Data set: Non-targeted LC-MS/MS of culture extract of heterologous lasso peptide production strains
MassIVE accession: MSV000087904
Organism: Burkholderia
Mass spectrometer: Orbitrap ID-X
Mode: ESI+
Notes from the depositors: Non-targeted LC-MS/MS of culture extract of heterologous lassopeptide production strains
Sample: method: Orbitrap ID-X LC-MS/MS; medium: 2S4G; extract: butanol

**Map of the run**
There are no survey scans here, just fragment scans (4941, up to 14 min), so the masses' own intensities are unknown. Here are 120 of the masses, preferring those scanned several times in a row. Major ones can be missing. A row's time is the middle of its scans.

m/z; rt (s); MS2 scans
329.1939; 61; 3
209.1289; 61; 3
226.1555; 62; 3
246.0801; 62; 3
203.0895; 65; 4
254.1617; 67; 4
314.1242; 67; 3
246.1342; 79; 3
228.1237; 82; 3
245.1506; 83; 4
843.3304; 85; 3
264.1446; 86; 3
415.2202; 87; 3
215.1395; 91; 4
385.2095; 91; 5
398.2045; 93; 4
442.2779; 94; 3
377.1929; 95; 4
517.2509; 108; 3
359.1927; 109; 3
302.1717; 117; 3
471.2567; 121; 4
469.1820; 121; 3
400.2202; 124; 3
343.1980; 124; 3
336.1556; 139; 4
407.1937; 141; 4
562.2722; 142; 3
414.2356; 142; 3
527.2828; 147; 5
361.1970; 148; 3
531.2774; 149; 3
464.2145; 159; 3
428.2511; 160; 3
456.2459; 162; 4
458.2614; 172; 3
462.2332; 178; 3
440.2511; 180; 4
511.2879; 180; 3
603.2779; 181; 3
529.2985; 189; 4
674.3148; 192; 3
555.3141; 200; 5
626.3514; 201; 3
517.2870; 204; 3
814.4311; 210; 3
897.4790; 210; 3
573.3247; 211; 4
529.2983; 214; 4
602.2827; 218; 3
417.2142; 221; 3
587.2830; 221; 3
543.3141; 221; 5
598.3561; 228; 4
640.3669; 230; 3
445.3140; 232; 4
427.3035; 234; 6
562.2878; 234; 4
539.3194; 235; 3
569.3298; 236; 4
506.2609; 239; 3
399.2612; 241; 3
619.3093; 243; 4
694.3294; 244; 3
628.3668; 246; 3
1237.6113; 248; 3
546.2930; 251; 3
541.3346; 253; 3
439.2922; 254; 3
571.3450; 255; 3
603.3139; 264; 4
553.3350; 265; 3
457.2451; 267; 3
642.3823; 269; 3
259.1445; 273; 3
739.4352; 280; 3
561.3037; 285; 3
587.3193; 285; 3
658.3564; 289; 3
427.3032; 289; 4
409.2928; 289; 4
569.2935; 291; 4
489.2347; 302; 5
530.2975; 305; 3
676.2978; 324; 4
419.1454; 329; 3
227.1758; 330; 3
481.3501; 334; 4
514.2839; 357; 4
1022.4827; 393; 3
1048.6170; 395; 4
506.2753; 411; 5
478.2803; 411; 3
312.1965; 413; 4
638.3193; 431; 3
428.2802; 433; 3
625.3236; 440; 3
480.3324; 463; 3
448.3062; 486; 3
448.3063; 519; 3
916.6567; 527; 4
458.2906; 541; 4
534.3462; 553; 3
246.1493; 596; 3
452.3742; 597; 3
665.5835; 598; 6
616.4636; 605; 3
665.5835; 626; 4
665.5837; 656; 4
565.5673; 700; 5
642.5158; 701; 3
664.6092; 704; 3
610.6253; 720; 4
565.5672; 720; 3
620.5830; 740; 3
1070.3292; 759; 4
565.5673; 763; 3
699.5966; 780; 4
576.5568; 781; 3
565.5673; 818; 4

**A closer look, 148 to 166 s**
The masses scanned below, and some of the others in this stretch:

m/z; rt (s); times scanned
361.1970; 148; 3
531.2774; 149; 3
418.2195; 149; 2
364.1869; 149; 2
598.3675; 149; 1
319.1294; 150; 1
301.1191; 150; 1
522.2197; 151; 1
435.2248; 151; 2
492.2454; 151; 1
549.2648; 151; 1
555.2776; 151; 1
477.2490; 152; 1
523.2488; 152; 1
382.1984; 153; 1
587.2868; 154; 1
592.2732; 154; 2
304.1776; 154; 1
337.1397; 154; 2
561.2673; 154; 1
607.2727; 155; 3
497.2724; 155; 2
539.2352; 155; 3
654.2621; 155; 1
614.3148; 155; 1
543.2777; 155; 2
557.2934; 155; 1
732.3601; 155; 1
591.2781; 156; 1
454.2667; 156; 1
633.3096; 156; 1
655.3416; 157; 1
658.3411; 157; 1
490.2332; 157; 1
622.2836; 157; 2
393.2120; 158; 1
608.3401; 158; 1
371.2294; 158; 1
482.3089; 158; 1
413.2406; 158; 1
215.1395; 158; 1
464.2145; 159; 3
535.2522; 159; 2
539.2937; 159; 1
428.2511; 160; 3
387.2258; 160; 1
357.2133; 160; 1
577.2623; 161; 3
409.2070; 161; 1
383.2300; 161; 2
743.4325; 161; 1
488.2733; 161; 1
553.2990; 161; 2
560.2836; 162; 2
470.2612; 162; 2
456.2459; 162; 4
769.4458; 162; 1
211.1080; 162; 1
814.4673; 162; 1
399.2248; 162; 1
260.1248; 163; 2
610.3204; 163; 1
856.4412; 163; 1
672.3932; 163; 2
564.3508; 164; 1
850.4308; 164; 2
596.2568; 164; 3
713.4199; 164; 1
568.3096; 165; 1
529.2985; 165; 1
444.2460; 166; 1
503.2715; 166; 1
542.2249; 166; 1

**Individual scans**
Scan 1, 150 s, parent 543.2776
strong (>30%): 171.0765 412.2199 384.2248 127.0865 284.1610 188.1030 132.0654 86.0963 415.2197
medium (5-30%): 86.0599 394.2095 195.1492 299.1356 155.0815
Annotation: Likely formula C23H38N6O9 ([M+H]+, ion C23H39N6O9+). (p = 0.91).
Peak assignments:
415.2197 C18H31N4O7+
412.2199 C18H30N5O6+
394.2095 C18H28N5O5+
384.2248 C17H30N5O5+
299.1356 C12H19N4O5+
284.1610 C13H22N3O4+
195.1492 C11H19N2O+
188.1030 C7H14N3O3+
171.0765 C7H11N2O3+
155.0815 C7H11N2O2+
132.0654 C5H10NO3+
127.0865 C6H11N2O+
86.0963 C5H12N+
86.0599 C4H8NO+

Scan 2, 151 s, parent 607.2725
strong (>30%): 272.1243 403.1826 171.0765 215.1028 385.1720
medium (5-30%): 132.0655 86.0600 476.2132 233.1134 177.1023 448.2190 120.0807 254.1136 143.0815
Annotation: Likely formula C27H38N6O10 ([M+H]+, ion C27H39N6O10+). (p = 0.98). Class: Carboxylic acids and derivatives.
Chance of each structure for C27H38N6O10 [M+H]+:
0.18 CC(O)C(NC(=O)CNC(=O)C1CC(O)CN1C(=O)C(Cc1ccccc1)NC(=O)CN)C(=O)N1CC(O)CC1C(=O)O (in silico)
0.82 something else
Peak assignments:
476.2132 C22H30N5O7+
403.1826 C16H27N4O8+
385.1720 C16H25N4O7+
272.1243 C11H18N3O5+
254.1136 C11H16N3O4+
233.1134 C9H17N2O5+
215.1028 C9H15N2O4+
177.1023 C10H13N2O+
171.0765 C7H11N2O3+
143.0815 C6H11N2O2+
132.0655 C5H10NO3+
120.0807 C8H10N+
86.0600 C4H8NO+

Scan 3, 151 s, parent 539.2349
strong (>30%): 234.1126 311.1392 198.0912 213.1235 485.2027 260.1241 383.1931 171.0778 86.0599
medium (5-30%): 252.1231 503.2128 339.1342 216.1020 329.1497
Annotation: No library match. Formula: undetermined. Losses from the precursor: 2 H2O to 503.2128, 3 H2O to 485.2027. By mass alone: 86.0599 C4H8NO+.

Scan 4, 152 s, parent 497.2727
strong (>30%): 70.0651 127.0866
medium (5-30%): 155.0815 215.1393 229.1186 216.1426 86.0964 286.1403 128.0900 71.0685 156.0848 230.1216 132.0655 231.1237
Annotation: Likely formula C22H36N6O7 ([M+H]+, ion C22H37N6O7+). (p = 0.96). Class: Polypeptides.
Peak assignments:
286.1403 C12H20N3O5+
229.1186 C10H17N2O4+
215.1393 C10H19N2O3+
155.0815 C7H11N2O2+
132.0655 C5H10NO3+
127.0866 C6H11N2O+
86.0964 C5H12N+
70.0651 C4H8N+

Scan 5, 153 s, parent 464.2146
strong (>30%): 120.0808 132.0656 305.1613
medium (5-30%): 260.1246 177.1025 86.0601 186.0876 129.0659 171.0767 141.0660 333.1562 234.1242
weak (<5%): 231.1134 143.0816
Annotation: Likely formula C21H29N5O7 ([M+H]+, ion C21H30N5O7+). (p = 0.81).
Chance of each structure for C21H29N5O7 [M+H]+:
0.06 NCC(=O)NCC(=O)NC(Cc1ccccc1)C(=O)NCC(=O)NCOC(C(=O)O)C1CC1
0.05 NCC(=O)NCC(=O)NC(Cc1ccccc1)C(=O)NCC(=O)NCOC1(C(=O)O)CCC1
0.03 NCC(=O)NCC(=O)NC(Cc1ccccc1)C(=O)NCC(=O)NCOC1CC(C(=O)O)C1
0.86 something else
Peak assignments:
333.1562 C16H21N4O4+
305.1613 C15H21N4O3+
260.1246 C10H18N3O5+
234.1242 C12H16N3O2+
231.1134 C13H15N2O2+
186.0876 C7H12N3O3+
177.1025 C10H13N2O+
171.0767 C7H11N2O3+
143.0816 C6H11N2O2+
141.0660 C6H9N2O2+
132.0656 C5H10NO3+
129.0659 C5H9N2O2+
120.0808 C8H10N+
86.0601 C4H8NO+

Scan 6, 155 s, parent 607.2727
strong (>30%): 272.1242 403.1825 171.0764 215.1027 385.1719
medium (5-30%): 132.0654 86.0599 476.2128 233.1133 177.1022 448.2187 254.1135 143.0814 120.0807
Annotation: Likely formula C27H38N6O10 ([M+H]+, ion C27H39N6O10+). (p = 0.98). Class: Carboxylic acids and derivatives.
Chance of each structure for C27H38N6O10 [M+H]+:
0.18 CC(O)C(NC(=O)CNC(=O)C1CC(O)CN1C(=O)C(Cc1ccccc1)NC(=O)CN)C(=O)N1CC(O)CC1C(=O)O (in silico)
0.82 something else
Peak assignments:
476.2128 C22H30N5O7+
403.1825 C16H27N4O8+
385.1719 C16H25N4O7+
272.1242 C11H18N3O5+
254.1135 C11H16N3O4+
233.1133 C9H17N2O5+
215.1027 C9H15N2O4+
177.1022 C10H13N2O+
171.0764 C7H11N2O3+
143.0814 C6H11N2O2+
132.0654 C5H10NO3+
120.0807 C8H10N+
86.0599 C4H8NO+

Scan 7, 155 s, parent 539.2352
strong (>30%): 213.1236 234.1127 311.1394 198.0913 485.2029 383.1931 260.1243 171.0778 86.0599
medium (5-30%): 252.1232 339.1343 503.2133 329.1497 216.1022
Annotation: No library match. Ranked ion formulas (unconfirmed): C24H35N4O10+, score 0.44. Losses from the precursor: 2 H2O to 503.2133, 3 H2O to 485.2029. By mass alone: 86.0599 C4H8NO+.

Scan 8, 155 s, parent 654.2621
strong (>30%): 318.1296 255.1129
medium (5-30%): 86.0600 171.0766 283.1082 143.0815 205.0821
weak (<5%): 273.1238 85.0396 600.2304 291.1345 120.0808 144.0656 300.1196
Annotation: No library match. Formula: undetermined. By mass alone: 171.0766 C7H11N2O3+, 143.0815 C6H11N2O2+, 86.0600 C4H8NO+.

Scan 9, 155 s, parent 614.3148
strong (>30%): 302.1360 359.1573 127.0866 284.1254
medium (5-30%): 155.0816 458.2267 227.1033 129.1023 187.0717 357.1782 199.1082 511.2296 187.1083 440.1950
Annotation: Likely formula C26H43N7O10 ([M+H]+, ion C26H44N7O10+). (p = 0.92). Class: Polypeptides.
Peak assignments:
458.2267 C21H34N2O9+•
359.1573 C14H23N4O7+
199.1082 C9H15N2O3+
187.1083 C8H15N2O3+
187.0717 C7H11N2O4+
155.0816 C7H11N2O2+
129.1023 C6H13N2O+
127.0866 C6H11N2O+

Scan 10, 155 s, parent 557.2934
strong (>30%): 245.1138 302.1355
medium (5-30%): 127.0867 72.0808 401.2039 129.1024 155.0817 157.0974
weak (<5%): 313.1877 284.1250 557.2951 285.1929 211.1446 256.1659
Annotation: Likely formula C24H40N6O9 ([M+H]+, ion C24H41N6O9+). (p = 0.98). Class: Polypeptides.
Chance of each structure for C24H40N6O9 [M+H]+:
0.13 CC(C)C(NC(=O)CN)C(=O)NC(C(=O)NCC(=O)N1CCCC1C(=O)NC(CCC(=O)O)C(=O)O)C(C)C (in silico)
0.04 CC(C)C(N)C(=O)NCC(=O)NC(C(=O)NCC(=O)N1CCCC1C(=O)NC(CCC(=O)O)C(=O)O)C(C)C (in silico)
0.83 something else
Peak assignments:
557.2951 C24H41N6O9+ precursor
401.2039 C17H29N4O7+
313.1877 C14H25N4O4+
302.1355 C12H20N3O6+
284.1250 C12H18N3O5+
157.0974 C7H13N2O2+
155.0817 C7H11N2O2+
129.1024 C6H13N2O+
127.0867 C6H11N2O+
72.0808 C4H10N+

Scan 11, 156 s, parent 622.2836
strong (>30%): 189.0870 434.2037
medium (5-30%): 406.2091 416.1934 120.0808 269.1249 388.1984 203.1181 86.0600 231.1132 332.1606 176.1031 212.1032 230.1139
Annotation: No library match. Formula: undetermined. By mass alone: 120.0808 C8H10N+, 86.0600 C4H8NO+.

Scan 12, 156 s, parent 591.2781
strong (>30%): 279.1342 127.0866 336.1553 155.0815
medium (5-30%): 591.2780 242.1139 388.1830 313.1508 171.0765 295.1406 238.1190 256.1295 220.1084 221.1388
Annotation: Likely formula C27H38N6O9 ([M+H]+, ion C27H39N6O9+). (p = 0.99). Class: Polypeptides.
Peak assignments:
591.2780 C27H39N6O9+ precursor
388.1830 C15H26N5O7+
336.1553 C16H22N3O5+
313.1508 C13H21N4O5+
295.1406 C13H19N4O4+
279.1342 C14H19N2O4+
256.1295 C11H18N3O4+
242.1139 C10H16N3O4+
238.1190 C11H16N3O3+
221.1388 C10H21O5+
220.1084 C11H14N3O2+
171.0765 C7H11N2O3+
155.0815 C7H11N2O2+
127.0866 C6H11N2O+

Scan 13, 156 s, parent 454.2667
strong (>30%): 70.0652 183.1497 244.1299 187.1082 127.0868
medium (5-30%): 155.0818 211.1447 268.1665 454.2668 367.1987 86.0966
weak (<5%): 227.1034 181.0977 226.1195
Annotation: Likely formula C21H35N5O6 ([M+H]+, ion C21H36N5O6+). (p = 0.97). Class: Polypeptides.
Peak assignments:
454.2668 C21H36N5O6+ precursor
367.1987 C17H27N4O5+ (C4H9NO lost)
268.1665 C13H22N3O3+
244.1299 C10H18N3O4+
211.1447 C11H19N2O2+
187.1082 C8H15N2O3+
183.1497 C10H19N2O+
155.0818 C7H11N2O2+
127.0868 C6H11N2O+
86.0966 C5H12N+
70.0652 C4H8N+

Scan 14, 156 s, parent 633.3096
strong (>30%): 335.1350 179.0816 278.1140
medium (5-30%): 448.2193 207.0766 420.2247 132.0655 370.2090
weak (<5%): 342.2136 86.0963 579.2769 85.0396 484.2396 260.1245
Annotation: Best ion formula, uncertain: C26H45N6O12+. A better scan would help confirm this. (p = 0.69).
Peak assignments:
579.2769 C26H39N6O9+ (3 H2O lost)
448.2193 C20H34NO10+
370.2090 C16H28N5O5+
278.1140 C13H16N3O4+
207.0766 C10H11N2O3+
179.0816 C9H11N2O2+
132.0655 C5H10NO3+
86.0963 C5H12N+

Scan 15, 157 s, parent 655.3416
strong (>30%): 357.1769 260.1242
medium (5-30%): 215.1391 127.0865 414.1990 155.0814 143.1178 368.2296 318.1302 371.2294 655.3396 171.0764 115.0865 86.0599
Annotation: Best ion formula, uncertain: C28H47N8O10+. (p = 0.58).
Peak assignments:
655.3396 C28H47N8O10+ precursor
414.1990 C17H28N5O7+
260.1242 C10H18N3O5+
215.1391 C10H19N2O3+
171.0764 C7H11N2O3+
155.0814 C7H11N2O2+
143.1178 C7H15N2O+
127.0865 C6H11N2O+
115.0865 C5H11N2O+
86.0599 C4H8NO+

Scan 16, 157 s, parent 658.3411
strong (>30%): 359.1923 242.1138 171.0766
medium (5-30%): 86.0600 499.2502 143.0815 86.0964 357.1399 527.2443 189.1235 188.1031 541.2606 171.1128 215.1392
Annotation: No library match. Formula: undetermined. By mass alone: 171.1128 C8H15N2O2+, 171.0766 C7H11N2O3+, 143.0815 C6H11N2O2+, 86.0964 C5H12N+, 86.0600 C4H8NO+.

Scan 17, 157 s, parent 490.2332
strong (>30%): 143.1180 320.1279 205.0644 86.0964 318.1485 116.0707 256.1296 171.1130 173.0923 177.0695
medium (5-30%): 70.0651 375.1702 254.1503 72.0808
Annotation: Likely formula C20H35N5O7S ([M+H]+, ion C20H36N5O7S+). (p = 0.99).
Peak assignments:
375.1702 C15H27N4O5S+
320.1279 C12H22N3O5S+
318.1485 C13H24N3O4S+
256.1296 C11H18N3O4+
254.1503 C12H20N3O3+
173.0923 C7H13N2O3+
171.1130 C8H15N2O2+
143.1180 C7H15N2O+
116.0707 C5H10NO2+
86.0964 C5H12N+
72.0808 C4H10N+
70.0651 C4H8N+

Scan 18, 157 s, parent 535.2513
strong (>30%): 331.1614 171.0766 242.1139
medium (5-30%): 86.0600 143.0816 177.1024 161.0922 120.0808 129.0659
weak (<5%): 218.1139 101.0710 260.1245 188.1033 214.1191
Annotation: Likely formula C24H34N6O8 ([M+H]+, ion C24H35N6O8+). (p = 0.99). Class: Carboxylic acids and derivatives.
Chance of each structure for C24H34N6O8 [M+H]+:
0.19 CC(NC(=O)C(C)NC(=O)CNC(=O)C1CC(O)CN1C(=O)C(Cc1ccccc1)NC(=O)CN)C(=O)O (in silico)
0.81 something else
Peak assignments:
331.1614 C13H23N4O6+
242.1139 C10H16N3O4+
218.1139 C8H16N3O4+
177.1024 C10H13N2O+
171.0766 C7H11N2O3+
161.0922 C6H13N2O3+
143.0816 C6H11N2O2+
129.0659 C5H9N2O2+
120.0808 C8H10N+
101.0710 C4H9N2O+
86.0600 C4H8NO+

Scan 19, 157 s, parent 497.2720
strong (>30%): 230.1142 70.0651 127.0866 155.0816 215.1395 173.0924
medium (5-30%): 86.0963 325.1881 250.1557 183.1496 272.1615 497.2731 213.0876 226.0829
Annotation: [M+H]+ of C22H36N6O7; a weak lead is CCC(C)C(NC(=O)C1CCCN1C(=O)CN)C(=O)N1CCCC1C(=O)NC(CC(N)=O)C(=O)O or something close to it. (p = 0.52). Class: Polypeptides.
Chance of each structure for C22H36N6O7 [M+H]+:
0.20 CCC(C)C(NC(=O)C1CCCN1C(=O)CN)C(=O)N1CCCC1C(=O)NC(CC(N)=O)C(=O)O
0.06 CC(C)CC(NC(=O)C1CCCN1C(=O)CN)C(=O)N1CCCC1C(=O)NC(CC(N)=O)C(=O)O (in silico)
0.74 something else
Peak assignments:
497.2731 C22H37N6O7+ precursor
325.1881 C15H25N4O4+
272.1615 C12H22N3O4+
250.1557 C13H20N3O2+
230.1142 C9H16N3O4+
226.0829 C9H12N3O4+
215.1395 C10H19N2O3+
183.1496 C10H19N2O+
173.0924 C7H13N2O3+
155.0816 C7H11N2O2+
127.0866 C6H11N2O+
86.0963 C5H12N+
70.0651 C4H8N+

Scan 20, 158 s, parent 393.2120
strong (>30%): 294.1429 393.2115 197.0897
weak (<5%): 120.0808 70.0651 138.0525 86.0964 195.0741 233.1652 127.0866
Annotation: Likely formula C17H30N4O5 ([M+Na]+, ion C17H30N4NaO5+). (p = 0.83).
Chance of each structure for C17H30N4O5 [M+Na]+:
0.17 CC(C)C(N)C(=O)NCC(=O)N1CCCC1C(=O)NC(C(=O)O)C(C)C (in silico)
0.83 something else
Peak assignments:
393.2115 C17H30N4NaO5+ precursor
294.1429 C12H21N3NaO4+ (C5H9NO lost)
197.0897 C7H14N2NaO3+
138.0525 C5H9NNaO2+
120.0808 C8H10N+
70.0651 C4H8N+

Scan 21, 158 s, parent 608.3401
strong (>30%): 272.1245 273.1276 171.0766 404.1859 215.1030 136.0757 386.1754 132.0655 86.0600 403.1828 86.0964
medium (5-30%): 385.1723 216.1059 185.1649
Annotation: Best ion formula, uncertain: C28H46N7O8+. A better scan would help confirm this. (p = 0.79).
Peak assignments:
403.1828 C16H27N4O8+
385.1723 C16H25N4O7+
273.1276 C20H17O+
272.1245 C11H18N3O5+
215.1030 C9H15N2O4+
185.1649 C10H21N2O+
171.0766 C7H11N2O3+
136.0757 C8H10NO+
132.0655 C5H10NO3+
86.0964 C5H12N+
86.0600 C4H8NO+

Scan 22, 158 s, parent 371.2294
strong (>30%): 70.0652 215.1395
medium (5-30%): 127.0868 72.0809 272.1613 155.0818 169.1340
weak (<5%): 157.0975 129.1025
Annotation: Appears at about the same time as scan 20, and together they fit one molecule, C17H30N4O5, as [M+Na]+ there and [M+H]+ here. So this ion is probably C17H31N4O5+.
Chance of each structure for C17H30N4O5 [M+H]+:
0.21 CC(C)C(NC(=O)C1CCCN1C(=O)C(NC(=O)CN)C(C)C)C(=O)O (in silico)
0.79 something else
Peak assignments:
272.1613 C12H22N3O4+ (C5H9NO lost)
215.1395 C10H19N2O3+
169.1340 C9H17N2O+
155.0818 C7H11N2O2+
127.0868 C6H11N2O+
72.0809 C4H10N+
70.0652 C4H8N+

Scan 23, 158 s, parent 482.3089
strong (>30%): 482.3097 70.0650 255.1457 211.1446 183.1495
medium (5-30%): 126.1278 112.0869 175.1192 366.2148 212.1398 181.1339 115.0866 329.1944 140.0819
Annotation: Likely formula C22H39N7O5 ([M+H]+, ion C22H40N7O5+). A better scan would help confirm this. (p = 0.73).
Peak assignments:
482.3097 C22H40N7O5+ precursor
366.2148 C17H28N5O4+
329.1944 C13H25N6O4+
255.1457 C11H19N4O3+
212.1398 C10H18N3O2+
211.1446 C11H19N2O2+
183.1495 C10H19N2O+
181.1339 C10H17N2O+
175.1192 C6H15N4O2+
140.0819 C6H10N3O+
126.1278 C8H16N+
115.0866 C5H11N2O+
112.0869 C5H10N3+
70.0650 C4H8N+

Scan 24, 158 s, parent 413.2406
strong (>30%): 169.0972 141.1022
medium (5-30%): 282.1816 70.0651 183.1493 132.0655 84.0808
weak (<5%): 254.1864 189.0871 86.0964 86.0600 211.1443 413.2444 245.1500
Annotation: Likely formula C19H32N4O6 ([M+H]+, ion C19H33N4O6+). (p = 0.98).
Peak assignments:
413.2444 C19H33N4O6+ precursor
282.1816 C14H24N3O3+
254.1864 C13H24N3O2+
189.0871 C7H13N2O4+
183.1493 C10H19N2O+
169.0972 C8H13N2O2+
141.1022 C7H13N2O+
132.0655 C5H10NO3+
84.0808 C5H10N+
70.0651 C4H8N+

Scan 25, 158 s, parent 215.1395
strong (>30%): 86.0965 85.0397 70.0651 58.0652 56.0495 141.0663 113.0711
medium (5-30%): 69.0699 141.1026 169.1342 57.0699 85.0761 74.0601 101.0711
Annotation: Ion formula C10H19N2O3+; adduct and structure open. (p = 1.00).
Peak assignments:
169.1342 C9H17N2O+ (CH2O2 lost)
141.1026 C7H13N2O+ (C3H6O2 lost)
141.0663 C6H9N2O2+ (C4H10O lost)
113.0711 C5H9N2O+
101.0711 C4H9N2O+
86.0965 C5H12N+
85.0761 C4H9N2+
85.0397 C3H5N2O+
74.0601 C3H8NO+
70.0651 C4H8N+
69.0699 C5H9+
58.0652 C3H8N+
57.0699 C4H9+
56.0495 C3H6N+

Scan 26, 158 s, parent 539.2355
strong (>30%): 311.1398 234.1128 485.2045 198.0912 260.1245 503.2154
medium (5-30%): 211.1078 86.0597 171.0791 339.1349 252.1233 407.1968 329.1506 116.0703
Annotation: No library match. Ranked ion formulas (unconfirmed): C24H35N4O10+, score 0.35. Losses from the precursor: 2 H2O to 503.2154, 3 H2O to 485.2045. By mass alone: 116.0703 C5H10NO2+, 86.0597 C4H8NO+.

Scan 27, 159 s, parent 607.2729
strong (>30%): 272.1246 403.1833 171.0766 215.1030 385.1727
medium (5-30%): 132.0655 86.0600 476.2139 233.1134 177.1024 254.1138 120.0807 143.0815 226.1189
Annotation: Likely formula C27H38N6O10 ([M+H]+, ion C27H39N6O10+). (p = 0.98). Class: Carboxylic acids and derivatives.
Chance of each structure for C27H38N6O10 [M+H]+:
0.18 CC(O)C(NC(=O)CNC(=O)C1CC(O)CN1C(=O)C(Cc1ccccc1)NC(=O)CN)C(=O)N1CC(O)CC1C(=O)O (in silico)
0.82 something else
Peak assignments:
476.2139 C22H30N5O7+
403.1833 C16H27N4O8+
385.1727 C16H25N4O7+
272.1246 C11H18N3O5+
254.1138 C11H16N3O4+
233.1134 C9H17N2O5+
226.1189 C10H16N3O3+
215.1030 C9H15N2O4+
177.1024 C10H13N2O+
171.0766 C7H11N2O3+
143.0815 C6H11N2O2+
132.0655 C5H10NO3+
120.0807 C8H10N+
86.0600 C4H8NO+

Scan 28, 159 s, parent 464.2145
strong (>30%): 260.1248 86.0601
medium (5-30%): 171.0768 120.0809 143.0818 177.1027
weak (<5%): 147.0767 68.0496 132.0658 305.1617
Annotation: Likely formula C21H29N5O7 ([M+H]+, ion C21H30N5O7+). (p = 0.99). Class: Carboxylic acids and derivatives.
Chance of each structure for C21H29N5O7 [M+H]+:
0.22 CC(NC(=O)CNC(=O)C1CC(O)CN1C(=O)C(Cc1ccccc1)NC(=O)CN)C(=O)O (in silico)
0.78 something else
Peak assignments:
260.1248 C10H18N3O5+
177.1027 C10H13N2O+
171.0768 C7H11N2O3+
147.0767 C5H11N2O3+
143.0818 C6H11N2O2+
120.0809 C8H10N+
86.0601 C4H8NO+
68.0496 C4H6N+

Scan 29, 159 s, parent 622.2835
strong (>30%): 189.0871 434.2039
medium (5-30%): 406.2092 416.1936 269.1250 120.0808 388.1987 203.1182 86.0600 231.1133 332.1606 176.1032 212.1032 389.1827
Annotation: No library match. Formula: undetermined. By mass alone: 120.0808 C8H10N+, 86.0600 C4H8NO+.

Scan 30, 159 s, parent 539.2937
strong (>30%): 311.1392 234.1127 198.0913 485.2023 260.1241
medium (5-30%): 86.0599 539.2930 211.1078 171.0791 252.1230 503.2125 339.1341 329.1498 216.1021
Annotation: Likely formula C23H38N8O7 ([M+H]+, ion C23H39N8O7+). (p = 0.87). Class: Polypeptides. A better scan would help confirm this.
Peak assignments:
539.2930 C23H39N8O7+ precursor
329.1498 C18H21N2O4+
260.1241 C10H18N3O5+
252.1230 C13H18NO4+
234.1127 C13H16NO3+
216.1021 C13H14NO2+
211.1078 C10H15N2O3+
198.0913 C13H12NO+
171.0791 C10H9N3+•
86.0599 C4H8NO+

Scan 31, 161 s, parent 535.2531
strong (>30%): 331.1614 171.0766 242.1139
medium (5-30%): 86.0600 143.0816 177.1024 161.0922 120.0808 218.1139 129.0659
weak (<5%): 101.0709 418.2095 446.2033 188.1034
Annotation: Likely formula C24H34N6O8 ([M+H]+, ion C24H35N6O8+). (p = 0.98). Class: Carboxylic acids and derivatives.
Chance of each structure for C24H34N6O8 [M+H]+:
0.19 CC(NC(=O)C(C)NC(=O)CNC(=O)C1CC(O)CN1C(=O)C(Cc1ccccc1)NC(=O)CN)C(=O)O (in silico)
0.81 something else
Peak assignments:
446.2033 C21H28N5O6+ (C3H7NO2 lost)
418.2095 C20H28N5O5+
331.1614 C13H23N4O6+
242.1139 C10H16N3O4+
218.1139 C8H16N3O4+
177.1024 C10H13N2O+
171.0766 C7H11N2O3+
161.0922 C6H13N2O3+
143.0816 C6H11N2O2+
129.0659 C5H9N2O2+
120.0808 C8H10N+
101.0709 C4H9N2O+
86.0600 C4H8NO+

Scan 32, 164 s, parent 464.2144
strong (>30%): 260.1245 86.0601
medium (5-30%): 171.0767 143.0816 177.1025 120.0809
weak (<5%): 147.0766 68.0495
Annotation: Likely formula C21H29N5O7 ([M+H]+, ion C21H30N5O7+). (p = 0.99). Class: Carboxylic acids and derivatives.
Chance of each structure for C21H29N5O7 [M+H]+:
0.22 CC(NC(=O)CNC(=O)C1CC(O)CN1C(=O)C(Cc1ccccc1)NC(=O)CN)C(=O)O (in silico)
0.78 something else
Peak assignments:
260.1245 C10H18N3O5+
177.1025 C10H13N2O+
171.0767 C7H11N2O3+
143.0816 C6H11N2O2+
120.0809 C8H10N+
86.0601 C4H8NO+

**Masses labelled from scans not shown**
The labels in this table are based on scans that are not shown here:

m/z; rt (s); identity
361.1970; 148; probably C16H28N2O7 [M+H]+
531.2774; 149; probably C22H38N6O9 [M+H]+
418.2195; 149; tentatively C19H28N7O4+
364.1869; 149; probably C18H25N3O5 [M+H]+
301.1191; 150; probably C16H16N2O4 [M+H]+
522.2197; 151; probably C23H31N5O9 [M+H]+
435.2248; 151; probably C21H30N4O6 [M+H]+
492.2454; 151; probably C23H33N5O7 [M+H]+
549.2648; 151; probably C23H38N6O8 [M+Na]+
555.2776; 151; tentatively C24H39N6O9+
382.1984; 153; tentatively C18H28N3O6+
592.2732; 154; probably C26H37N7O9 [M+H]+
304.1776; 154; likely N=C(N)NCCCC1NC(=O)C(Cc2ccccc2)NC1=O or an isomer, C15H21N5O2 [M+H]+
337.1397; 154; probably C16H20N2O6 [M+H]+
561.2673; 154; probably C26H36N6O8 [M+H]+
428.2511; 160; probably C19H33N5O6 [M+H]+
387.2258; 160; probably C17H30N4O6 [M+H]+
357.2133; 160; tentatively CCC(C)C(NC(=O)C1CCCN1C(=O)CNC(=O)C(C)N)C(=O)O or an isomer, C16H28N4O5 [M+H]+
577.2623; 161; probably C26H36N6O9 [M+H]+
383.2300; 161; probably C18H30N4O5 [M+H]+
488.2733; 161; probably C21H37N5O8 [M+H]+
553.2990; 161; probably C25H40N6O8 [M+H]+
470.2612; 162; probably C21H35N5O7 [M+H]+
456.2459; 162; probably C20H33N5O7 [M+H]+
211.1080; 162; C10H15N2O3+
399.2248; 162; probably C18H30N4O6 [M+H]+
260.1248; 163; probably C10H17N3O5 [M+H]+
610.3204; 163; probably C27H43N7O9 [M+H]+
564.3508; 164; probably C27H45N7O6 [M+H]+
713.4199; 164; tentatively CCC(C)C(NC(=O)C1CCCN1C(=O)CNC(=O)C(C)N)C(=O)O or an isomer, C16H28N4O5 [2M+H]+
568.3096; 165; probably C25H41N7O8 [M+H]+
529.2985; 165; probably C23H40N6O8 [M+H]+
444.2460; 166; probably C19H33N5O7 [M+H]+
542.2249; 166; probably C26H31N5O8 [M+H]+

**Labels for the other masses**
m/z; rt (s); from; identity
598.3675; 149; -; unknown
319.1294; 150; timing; probably [M+H-H2O]+ of the molecule that gives 337.1397 (C16H20N2O6)
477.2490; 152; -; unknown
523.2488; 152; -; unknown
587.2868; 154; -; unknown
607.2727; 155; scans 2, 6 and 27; probably C27H38N6O10 [M+H]+
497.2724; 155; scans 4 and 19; tentatively CCC(C)C(NC(=O)C1CCCN1C(=O)CN)C(=O)N1CCCC1C(=O)NC(CC(N)=O)C(=O)O or an isomer, C22H36N6O7 [M+H]+
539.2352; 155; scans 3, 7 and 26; unknown
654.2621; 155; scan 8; unknown
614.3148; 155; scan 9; probably C26H43N7O10 [M+H]+
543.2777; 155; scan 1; probably C23H38N6O9 [M+H]+
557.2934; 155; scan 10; probably C24H40N6O9 [M+H]+
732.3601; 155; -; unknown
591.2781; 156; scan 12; probably C27H38N6O9 [M+H]+
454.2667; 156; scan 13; probably C21H35N5O6 [M+H]+
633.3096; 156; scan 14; tentatively C26H45N6O12+
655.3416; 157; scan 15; tentatively C28H47N8O10+
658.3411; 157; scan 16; unknown
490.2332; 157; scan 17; probably C20H35N5O7S [M+H]+
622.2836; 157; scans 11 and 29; unknown
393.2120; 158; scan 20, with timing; probably [M+Na]+ of the molecule that gives 371.2294 (C17H30N4O5)
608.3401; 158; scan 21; tentatively C28H46N7O8+
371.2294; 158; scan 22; probably C17H30N4O5 [M+H]+
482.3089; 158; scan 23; probably C22H39N7O5 [M+H]+
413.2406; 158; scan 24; probably C19H32N4O6 [M+H]+
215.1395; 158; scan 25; C10H19N2O3+
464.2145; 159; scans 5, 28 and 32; probably C21H29N5O7 [M+H]+
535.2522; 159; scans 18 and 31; probably C24H34N6O8 [M+H]+
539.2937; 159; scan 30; probably C23H38N8O7 [M+H]+
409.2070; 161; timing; probably [M+Na]+ of the molecule that gives 387.2258 (C17H30N4O6)
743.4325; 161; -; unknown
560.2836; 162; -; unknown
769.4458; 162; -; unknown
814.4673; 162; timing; probably [2M+NH4]+ of the molecule that gives 399.2248 (C18H30N4O6)
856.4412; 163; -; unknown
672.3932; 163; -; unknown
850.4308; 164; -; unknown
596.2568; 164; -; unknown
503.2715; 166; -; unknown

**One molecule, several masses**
- At 154 s, 2 masses probably come from one molecule, C16H20N2O6: 337.1397 [M+H]+ and 319.1294 [M+H-H2O]+.
- At 158 s, 2 masses probably come from one molecule, C17H30N4O5: 371.2294 [M+H]+ and 393.2120 [M+Na]+.
- At 160 s, 2 masses probably come from one molecule, C17H30N4O6: 387.2258 [M+H]+ and 409.2070 [M+Na]+.
- At 162 s, 2 masses probably come from one molecule, C18H30N4O6: 399.2248 [M+H]+ and 814.4673 [2M+NH4]+.